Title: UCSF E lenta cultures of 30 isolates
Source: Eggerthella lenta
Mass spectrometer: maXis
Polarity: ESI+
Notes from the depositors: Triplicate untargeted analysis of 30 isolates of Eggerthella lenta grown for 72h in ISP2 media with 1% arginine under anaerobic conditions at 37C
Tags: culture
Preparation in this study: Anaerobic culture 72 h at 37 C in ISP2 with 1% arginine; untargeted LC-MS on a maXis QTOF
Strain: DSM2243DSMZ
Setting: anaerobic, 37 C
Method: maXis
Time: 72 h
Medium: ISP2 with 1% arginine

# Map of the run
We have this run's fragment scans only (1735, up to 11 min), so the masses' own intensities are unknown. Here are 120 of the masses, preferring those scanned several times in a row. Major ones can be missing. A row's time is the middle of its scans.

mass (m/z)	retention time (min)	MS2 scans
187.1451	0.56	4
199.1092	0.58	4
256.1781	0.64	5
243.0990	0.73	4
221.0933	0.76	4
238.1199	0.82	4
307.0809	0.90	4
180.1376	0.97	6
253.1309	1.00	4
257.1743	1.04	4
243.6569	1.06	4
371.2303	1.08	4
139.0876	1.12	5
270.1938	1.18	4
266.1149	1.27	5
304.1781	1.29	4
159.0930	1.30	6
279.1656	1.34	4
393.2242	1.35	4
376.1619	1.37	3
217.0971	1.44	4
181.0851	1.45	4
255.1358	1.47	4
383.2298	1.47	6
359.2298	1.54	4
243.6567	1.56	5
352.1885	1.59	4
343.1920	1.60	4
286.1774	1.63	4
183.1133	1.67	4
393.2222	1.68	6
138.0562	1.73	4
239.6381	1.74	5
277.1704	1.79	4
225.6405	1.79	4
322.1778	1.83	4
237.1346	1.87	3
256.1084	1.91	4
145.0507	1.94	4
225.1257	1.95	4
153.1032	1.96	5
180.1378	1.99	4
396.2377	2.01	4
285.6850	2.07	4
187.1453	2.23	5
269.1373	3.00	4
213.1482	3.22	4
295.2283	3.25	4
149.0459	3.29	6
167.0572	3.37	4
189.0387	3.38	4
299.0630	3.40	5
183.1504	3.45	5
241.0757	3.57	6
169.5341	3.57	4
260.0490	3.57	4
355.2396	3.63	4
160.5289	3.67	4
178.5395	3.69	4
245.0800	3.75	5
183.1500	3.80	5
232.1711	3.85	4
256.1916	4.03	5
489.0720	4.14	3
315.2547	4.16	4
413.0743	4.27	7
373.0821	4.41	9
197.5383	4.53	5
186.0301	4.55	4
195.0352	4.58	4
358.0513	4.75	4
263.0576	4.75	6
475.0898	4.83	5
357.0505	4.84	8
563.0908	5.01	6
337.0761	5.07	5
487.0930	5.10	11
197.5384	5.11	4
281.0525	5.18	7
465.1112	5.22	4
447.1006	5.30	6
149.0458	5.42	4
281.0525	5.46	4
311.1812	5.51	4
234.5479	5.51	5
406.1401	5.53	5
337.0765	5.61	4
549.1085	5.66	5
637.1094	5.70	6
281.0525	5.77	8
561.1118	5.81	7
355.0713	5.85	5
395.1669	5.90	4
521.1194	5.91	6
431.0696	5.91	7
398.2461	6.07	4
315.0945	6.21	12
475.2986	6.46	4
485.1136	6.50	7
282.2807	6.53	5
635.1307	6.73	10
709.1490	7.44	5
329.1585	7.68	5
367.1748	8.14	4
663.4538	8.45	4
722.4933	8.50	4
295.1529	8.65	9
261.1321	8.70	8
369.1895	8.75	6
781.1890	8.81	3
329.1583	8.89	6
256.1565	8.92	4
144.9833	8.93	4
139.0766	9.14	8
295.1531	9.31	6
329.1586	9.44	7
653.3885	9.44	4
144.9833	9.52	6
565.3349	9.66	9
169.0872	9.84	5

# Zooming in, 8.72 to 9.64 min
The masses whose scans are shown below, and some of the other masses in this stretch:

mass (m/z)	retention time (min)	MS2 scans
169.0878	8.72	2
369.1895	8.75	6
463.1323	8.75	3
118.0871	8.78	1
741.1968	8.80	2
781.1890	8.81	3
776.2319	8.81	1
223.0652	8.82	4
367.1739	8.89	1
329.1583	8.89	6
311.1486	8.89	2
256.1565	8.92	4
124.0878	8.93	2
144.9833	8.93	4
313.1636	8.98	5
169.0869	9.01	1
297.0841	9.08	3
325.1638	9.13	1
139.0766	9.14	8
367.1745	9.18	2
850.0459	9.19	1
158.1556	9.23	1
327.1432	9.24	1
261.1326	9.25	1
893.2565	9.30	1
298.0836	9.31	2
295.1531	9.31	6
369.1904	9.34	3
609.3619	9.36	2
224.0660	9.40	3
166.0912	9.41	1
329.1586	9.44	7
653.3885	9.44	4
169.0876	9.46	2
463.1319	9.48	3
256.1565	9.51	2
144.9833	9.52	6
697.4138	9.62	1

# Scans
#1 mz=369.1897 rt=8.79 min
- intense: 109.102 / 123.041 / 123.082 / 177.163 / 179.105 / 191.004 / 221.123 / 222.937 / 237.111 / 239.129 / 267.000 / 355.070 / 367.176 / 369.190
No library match. No formula scored well. Fragments with one fitting formula: 109.102 C8H13+.

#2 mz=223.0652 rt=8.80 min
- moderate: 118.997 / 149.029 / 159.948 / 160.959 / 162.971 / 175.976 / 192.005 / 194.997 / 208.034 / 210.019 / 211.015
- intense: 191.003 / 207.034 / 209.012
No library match. No formula scored well.

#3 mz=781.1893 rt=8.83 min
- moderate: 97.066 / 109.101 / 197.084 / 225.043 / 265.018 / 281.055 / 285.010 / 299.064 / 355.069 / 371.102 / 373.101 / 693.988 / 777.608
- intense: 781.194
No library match. No formula scored well. Fragments with one fitting formula: 109.101 C8H13+, 97.066 C6H9O+.

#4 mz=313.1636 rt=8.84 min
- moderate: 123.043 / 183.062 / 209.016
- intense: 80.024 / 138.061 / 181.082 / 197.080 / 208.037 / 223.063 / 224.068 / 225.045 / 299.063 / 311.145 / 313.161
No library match. No formula scored well. Fragments with one fitting formula: 80.024 C3H2N3+.

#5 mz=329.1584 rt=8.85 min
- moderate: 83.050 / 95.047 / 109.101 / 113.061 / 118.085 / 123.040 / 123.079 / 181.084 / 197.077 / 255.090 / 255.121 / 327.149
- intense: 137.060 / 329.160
Ion formula probably C14H26NaO7+. Another ion of the same compound would help confirm this.

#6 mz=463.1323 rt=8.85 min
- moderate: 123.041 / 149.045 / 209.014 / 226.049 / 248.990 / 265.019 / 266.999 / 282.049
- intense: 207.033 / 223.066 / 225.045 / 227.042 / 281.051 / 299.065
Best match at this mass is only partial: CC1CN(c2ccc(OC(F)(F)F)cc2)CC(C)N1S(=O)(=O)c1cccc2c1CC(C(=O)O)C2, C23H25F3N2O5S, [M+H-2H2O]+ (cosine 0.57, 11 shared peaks). No formula scored well.

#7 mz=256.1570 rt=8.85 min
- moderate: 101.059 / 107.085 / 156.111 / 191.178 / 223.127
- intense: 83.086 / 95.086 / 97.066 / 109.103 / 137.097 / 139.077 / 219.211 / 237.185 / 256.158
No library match. No formula scored well. Fragments with one fitting formula: 139.077 C8H11O2+, 137.097 C9H13O+, 107.085 C8H11+, 97.066 C6H9O+, 95.086 C7H11+, 83.086 C6H11+.

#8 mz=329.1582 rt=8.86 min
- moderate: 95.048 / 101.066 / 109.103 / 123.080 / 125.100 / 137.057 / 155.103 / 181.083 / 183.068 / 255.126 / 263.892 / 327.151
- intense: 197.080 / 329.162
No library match. No formula scored well.

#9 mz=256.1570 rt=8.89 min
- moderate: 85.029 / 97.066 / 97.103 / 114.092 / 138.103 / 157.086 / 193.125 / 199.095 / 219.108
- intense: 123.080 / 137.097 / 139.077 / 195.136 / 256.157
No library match. No formula scored well. Fragments with one fitting formula: 137.097 C9H13O+, 114.092 C6H12NO+.

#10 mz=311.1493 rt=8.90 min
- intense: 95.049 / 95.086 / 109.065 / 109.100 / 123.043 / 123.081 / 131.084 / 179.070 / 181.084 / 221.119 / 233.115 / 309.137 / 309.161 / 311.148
Ion formula probably C14H24NaO6+. A better scan would help confirm this.

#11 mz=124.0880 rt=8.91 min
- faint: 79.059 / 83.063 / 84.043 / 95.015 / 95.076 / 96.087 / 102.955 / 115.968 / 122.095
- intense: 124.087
Ion formula probably C6H10N3+. A better scan would help confirm this.

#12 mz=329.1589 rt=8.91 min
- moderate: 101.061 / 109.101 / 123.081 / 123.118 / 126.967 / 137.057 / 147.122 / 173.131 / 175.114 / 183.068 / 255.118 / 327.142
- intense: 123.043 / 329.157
Ion formula probably C14H26NaO7+. Another ion of the same compound would help confirm this.

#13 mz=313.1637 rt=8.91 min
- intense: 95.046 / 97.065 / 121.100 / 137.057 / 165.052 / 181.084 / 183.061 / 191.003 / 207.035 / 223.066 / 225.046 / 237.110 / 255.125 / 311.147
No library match. No formula scored well. Fragments with one fitting formula: 97.065 C6H9O+.

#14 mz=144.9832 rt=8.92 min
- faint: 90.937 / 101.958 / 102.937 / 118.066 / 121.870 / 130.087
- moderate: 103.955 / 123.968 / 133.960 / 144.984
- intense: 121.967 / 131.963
Reads as inorganic or metal-containing ion.

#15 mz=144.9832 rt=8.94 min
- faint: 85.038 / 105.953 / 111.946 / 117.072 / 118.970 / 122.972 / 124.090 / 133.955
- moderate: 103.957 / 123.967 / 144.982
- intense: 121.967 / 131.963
Reads as iron adduct ion (FeC3H7NO2+). A better scan would help confirm this.

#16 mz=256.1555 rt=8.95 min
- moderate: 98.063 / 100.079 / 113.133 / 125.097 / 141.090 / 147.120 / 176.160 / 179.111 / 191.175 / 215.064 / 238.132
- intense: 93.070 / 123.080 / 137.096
Ion formula probably C13H22NO4+.

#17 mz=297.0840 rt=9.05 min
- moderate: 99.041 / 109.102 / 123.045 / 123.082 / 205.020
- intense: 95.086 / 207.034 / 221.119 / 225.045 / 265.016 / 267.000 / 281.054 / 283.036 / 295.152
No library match. No formula scored well. Fragments with one fitting formula: 123.082 C8H11O+, 123.045 C7H7O2+, 95.086 C7H11+.

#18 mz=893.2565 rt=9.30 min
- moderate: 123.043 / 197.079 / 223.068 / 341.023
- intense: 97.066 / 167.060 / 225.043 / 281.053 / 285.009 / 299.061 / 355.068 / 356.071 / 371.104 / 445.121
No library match. No formula scored well.

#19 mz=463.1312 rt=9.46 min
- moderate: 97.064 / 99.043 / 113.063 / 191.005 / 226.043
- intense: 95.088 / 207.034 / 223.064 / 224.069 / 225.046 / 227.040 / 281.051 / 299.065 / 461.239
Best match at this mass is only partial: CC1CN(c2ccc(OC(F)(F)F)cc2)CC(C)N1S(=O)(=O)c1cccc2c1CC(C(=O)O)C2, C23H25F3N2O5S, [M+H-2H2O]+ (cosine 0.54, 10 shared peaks). No formula scored well.

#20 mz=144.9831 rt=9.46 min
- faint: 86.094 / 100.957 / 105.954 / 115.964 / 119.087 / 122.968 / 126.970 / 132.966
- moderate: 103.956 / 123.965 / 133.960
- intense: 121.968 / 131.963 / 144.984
Reads as inorganic or metal-containing ion.

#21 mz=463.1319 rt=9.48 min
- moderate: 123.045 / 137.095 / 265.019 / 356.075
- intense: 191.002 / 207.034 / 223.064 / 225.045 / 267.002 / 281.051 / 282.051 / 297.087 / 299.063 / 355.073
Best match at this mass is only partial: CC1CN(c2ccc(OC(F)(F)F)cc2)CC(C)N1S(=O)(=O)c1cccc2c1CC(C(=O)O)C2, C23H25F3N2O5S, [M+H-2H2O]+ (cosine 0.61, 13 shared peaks). No formula scored well. Fragments with one fitting formula: 123.045 C7H7O2+.

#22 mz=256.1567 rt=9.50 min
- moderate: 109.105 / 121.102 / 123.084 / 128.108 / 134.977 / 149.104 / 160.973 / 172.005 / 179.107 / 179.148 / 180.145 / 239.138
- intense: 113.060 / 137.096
Ion formula probably C13H22NO4+. A better scan would help confirm this.
Peak formulas, by exact mass:
m/z 179.107 C11H15O2+ (C2H7NO2 lost)
m/z 137.096 C9H13O+
m/z 128.108 C7H14NO+
m/z 121.102 C9H13+
m/z 113.060 C6H9O2+

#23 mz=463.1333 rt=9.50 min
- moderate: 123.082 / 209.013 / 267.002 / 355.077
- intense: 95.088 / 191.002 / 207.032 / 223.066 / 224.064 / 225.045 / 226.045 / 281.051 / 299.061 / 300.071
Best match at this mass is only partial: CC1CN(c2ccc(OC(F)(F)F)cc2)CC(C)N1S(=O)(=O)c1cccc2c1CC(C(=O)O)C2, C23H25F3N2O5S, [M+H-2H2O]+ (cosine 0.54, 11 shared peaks). No formula scored well.

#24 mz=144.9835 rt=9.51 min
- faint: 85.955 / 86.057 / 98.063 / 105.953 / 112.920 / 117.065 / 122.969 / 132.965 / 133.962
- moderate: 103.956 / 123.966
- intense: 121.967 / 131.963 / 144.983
Reads as inorganic or metal-containing ion.

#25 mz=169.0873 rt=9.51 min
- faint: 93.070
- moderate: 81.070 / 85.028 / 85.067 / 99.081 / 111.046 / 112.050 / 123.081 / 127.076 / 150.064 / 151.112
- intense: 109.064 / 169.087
C9H13O3+; most likely C9H12O3 as [M+H]+. No structure assigned. A better scan would help confirm this.
Peak formulas, by exact mass:
m/z 169.087 C9H13O3+ (precursor)
m/z 127.076 C7H11O2+ (C2H2O lost)
m/z 123.081 C8H11O+ (CH2O2 lost)
m/z 109.064 C7H9O+ (C2H4O2 lost)
m/z 99.081 C6H11O+ (C3H2O2 lost)
m/z 93.070 C7H9+ (C2H4O3 lost)
m/z 85.028 C4H5O2+ (C5H8O lost)
m/z 81.070 C6H9+ (C3H4O3 lost)
Ranked candidates for C9H12O3 [M+H]+:
3,5-dimethyl-5-(2-oxopropyl)furan-2-one, CC(=O)CC1(C)C=C(C)C(=O)O1: 0.09
3-methyl-2-(3-oxobutyl)-2H-furan-5-one, CC(=O)CCC1OC(=O)C=C1C: 0.08
CC(=O)CC1(C)OC(C)=CC1=O (in silico): 0.04
something else: 0.79

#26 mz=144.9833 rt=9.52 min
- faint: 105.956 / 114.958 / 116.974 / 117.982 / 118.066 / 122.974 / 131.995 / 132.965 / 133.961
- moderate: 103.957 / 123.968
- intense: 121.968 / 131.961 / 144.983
Reads as inorganic or metal-containing ion.

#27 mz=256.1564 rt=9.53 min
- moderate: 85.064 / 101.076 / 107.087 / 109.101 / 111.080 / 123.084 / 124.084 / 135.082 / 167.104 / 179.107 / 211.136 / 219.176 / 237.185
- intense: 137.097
Ion formula probably C13H22NO4+. A better scan would help confirm this.
Peak formulas, by exact mass:
m/z 179.107 C11H15O2+ (C2H7NO2 lost)
m/z 137.097 C9H13O+
m/z 111.080 C7H11O+
m/z 109.101 C8H13+
m/z 85.064 C5H9O+

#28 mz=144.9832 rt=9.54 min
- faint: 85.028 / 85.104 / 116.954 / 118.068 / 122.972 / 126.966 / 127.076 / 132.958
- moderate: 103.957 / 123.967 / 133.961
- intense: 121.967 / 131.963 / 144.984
Reads as inorganic or metal-containing ion.

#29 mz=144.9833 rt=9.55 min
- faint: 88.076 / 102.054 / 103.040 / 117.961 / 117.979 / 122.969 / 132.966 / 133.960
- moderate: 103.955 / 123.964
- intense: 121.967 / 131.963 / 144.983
Reads as inorganic or metal-containing ion.

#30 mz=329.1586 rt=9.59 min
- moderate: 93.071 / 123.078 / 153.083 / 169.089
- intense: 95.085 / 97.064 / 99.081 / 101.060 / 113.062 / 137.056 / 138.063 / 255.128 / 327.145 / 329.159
Ion formula probably C14H26NaO7+. Another ion of the same compound would help confirm this. Much of the strong signal is not assigned to this ion.

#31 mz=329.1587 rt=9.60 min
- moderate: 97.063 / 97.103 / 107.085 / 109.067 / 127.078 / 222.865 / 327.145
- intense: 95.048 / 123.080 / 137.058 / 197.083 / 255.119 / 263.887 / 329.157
Ion formula probably C14H26NaO7+. Another ion of the same compound would help confirm this.

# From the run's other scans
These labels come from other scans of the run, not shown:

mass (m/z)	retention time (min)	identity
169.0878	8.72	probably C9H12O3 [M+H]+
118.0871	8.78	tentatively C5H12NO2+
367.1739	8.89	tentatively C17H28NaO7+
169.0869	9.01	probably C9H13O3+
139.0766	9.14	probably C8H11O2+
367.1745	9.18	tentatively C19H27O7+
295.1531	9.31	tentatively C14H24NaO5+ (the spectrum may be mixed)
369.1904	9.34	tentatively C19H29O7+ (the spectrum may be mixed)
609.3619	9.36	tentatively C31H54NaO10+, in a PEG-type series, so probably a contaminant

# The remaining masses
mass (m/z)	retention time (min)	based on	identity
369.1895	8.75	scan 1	unknown
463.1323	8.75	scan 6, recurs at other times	unknown (perhaps background, or a peak's tail)
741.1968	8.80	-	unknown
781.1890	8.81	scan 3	unknown
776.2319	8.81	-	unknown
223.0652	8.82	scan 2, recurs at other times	unknown (perhaps background, or a peak's tail)
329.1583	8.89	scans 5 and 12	tentatively C14H26NaO7+
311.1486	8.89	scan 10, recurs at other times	tentatively C14H24NaO6+ (perhaps background, or a peak's tail)
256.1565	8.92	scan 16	tentatively C13H22NO4+
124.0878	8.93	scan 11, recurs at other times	tentatively C6H10N3+ (perhaps background, or a peak's tail)
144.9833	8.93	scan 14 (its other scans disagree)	probably an inorganic or metal-containing ion
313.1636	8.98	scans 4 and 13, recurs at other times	unknown (perhaps background, or a peak's tail)
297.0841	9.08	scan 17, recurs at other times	unknown (perhaps background, or a peak's tail)
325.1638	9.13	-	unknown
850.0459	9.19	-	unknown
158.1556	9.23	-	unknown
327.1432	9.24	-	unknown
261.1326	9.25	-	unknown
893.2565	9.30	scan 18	unknown
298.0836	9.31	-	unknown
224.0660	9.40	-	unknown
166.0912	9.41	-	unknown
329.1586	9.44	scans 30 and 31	tentatively C14H26NaO7+ (the spectrum may be mixed)
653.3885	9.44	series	probably a PEG-type polymer or detergent, one of a series with steps of C2H4O
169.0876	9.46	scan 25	probably C9H12O3 [M+H]+
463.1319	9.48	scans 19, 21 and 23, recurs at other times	unknown (perhaps background, or a peak's tail)
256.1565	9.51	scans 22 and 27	tentatively C13H22NO4+
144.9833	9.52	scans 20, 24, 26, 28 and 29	probably an inorganic or metal-containing ion
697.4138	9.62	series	probably a PEG-type polymer or detergent, one of a series with steps of C2H4O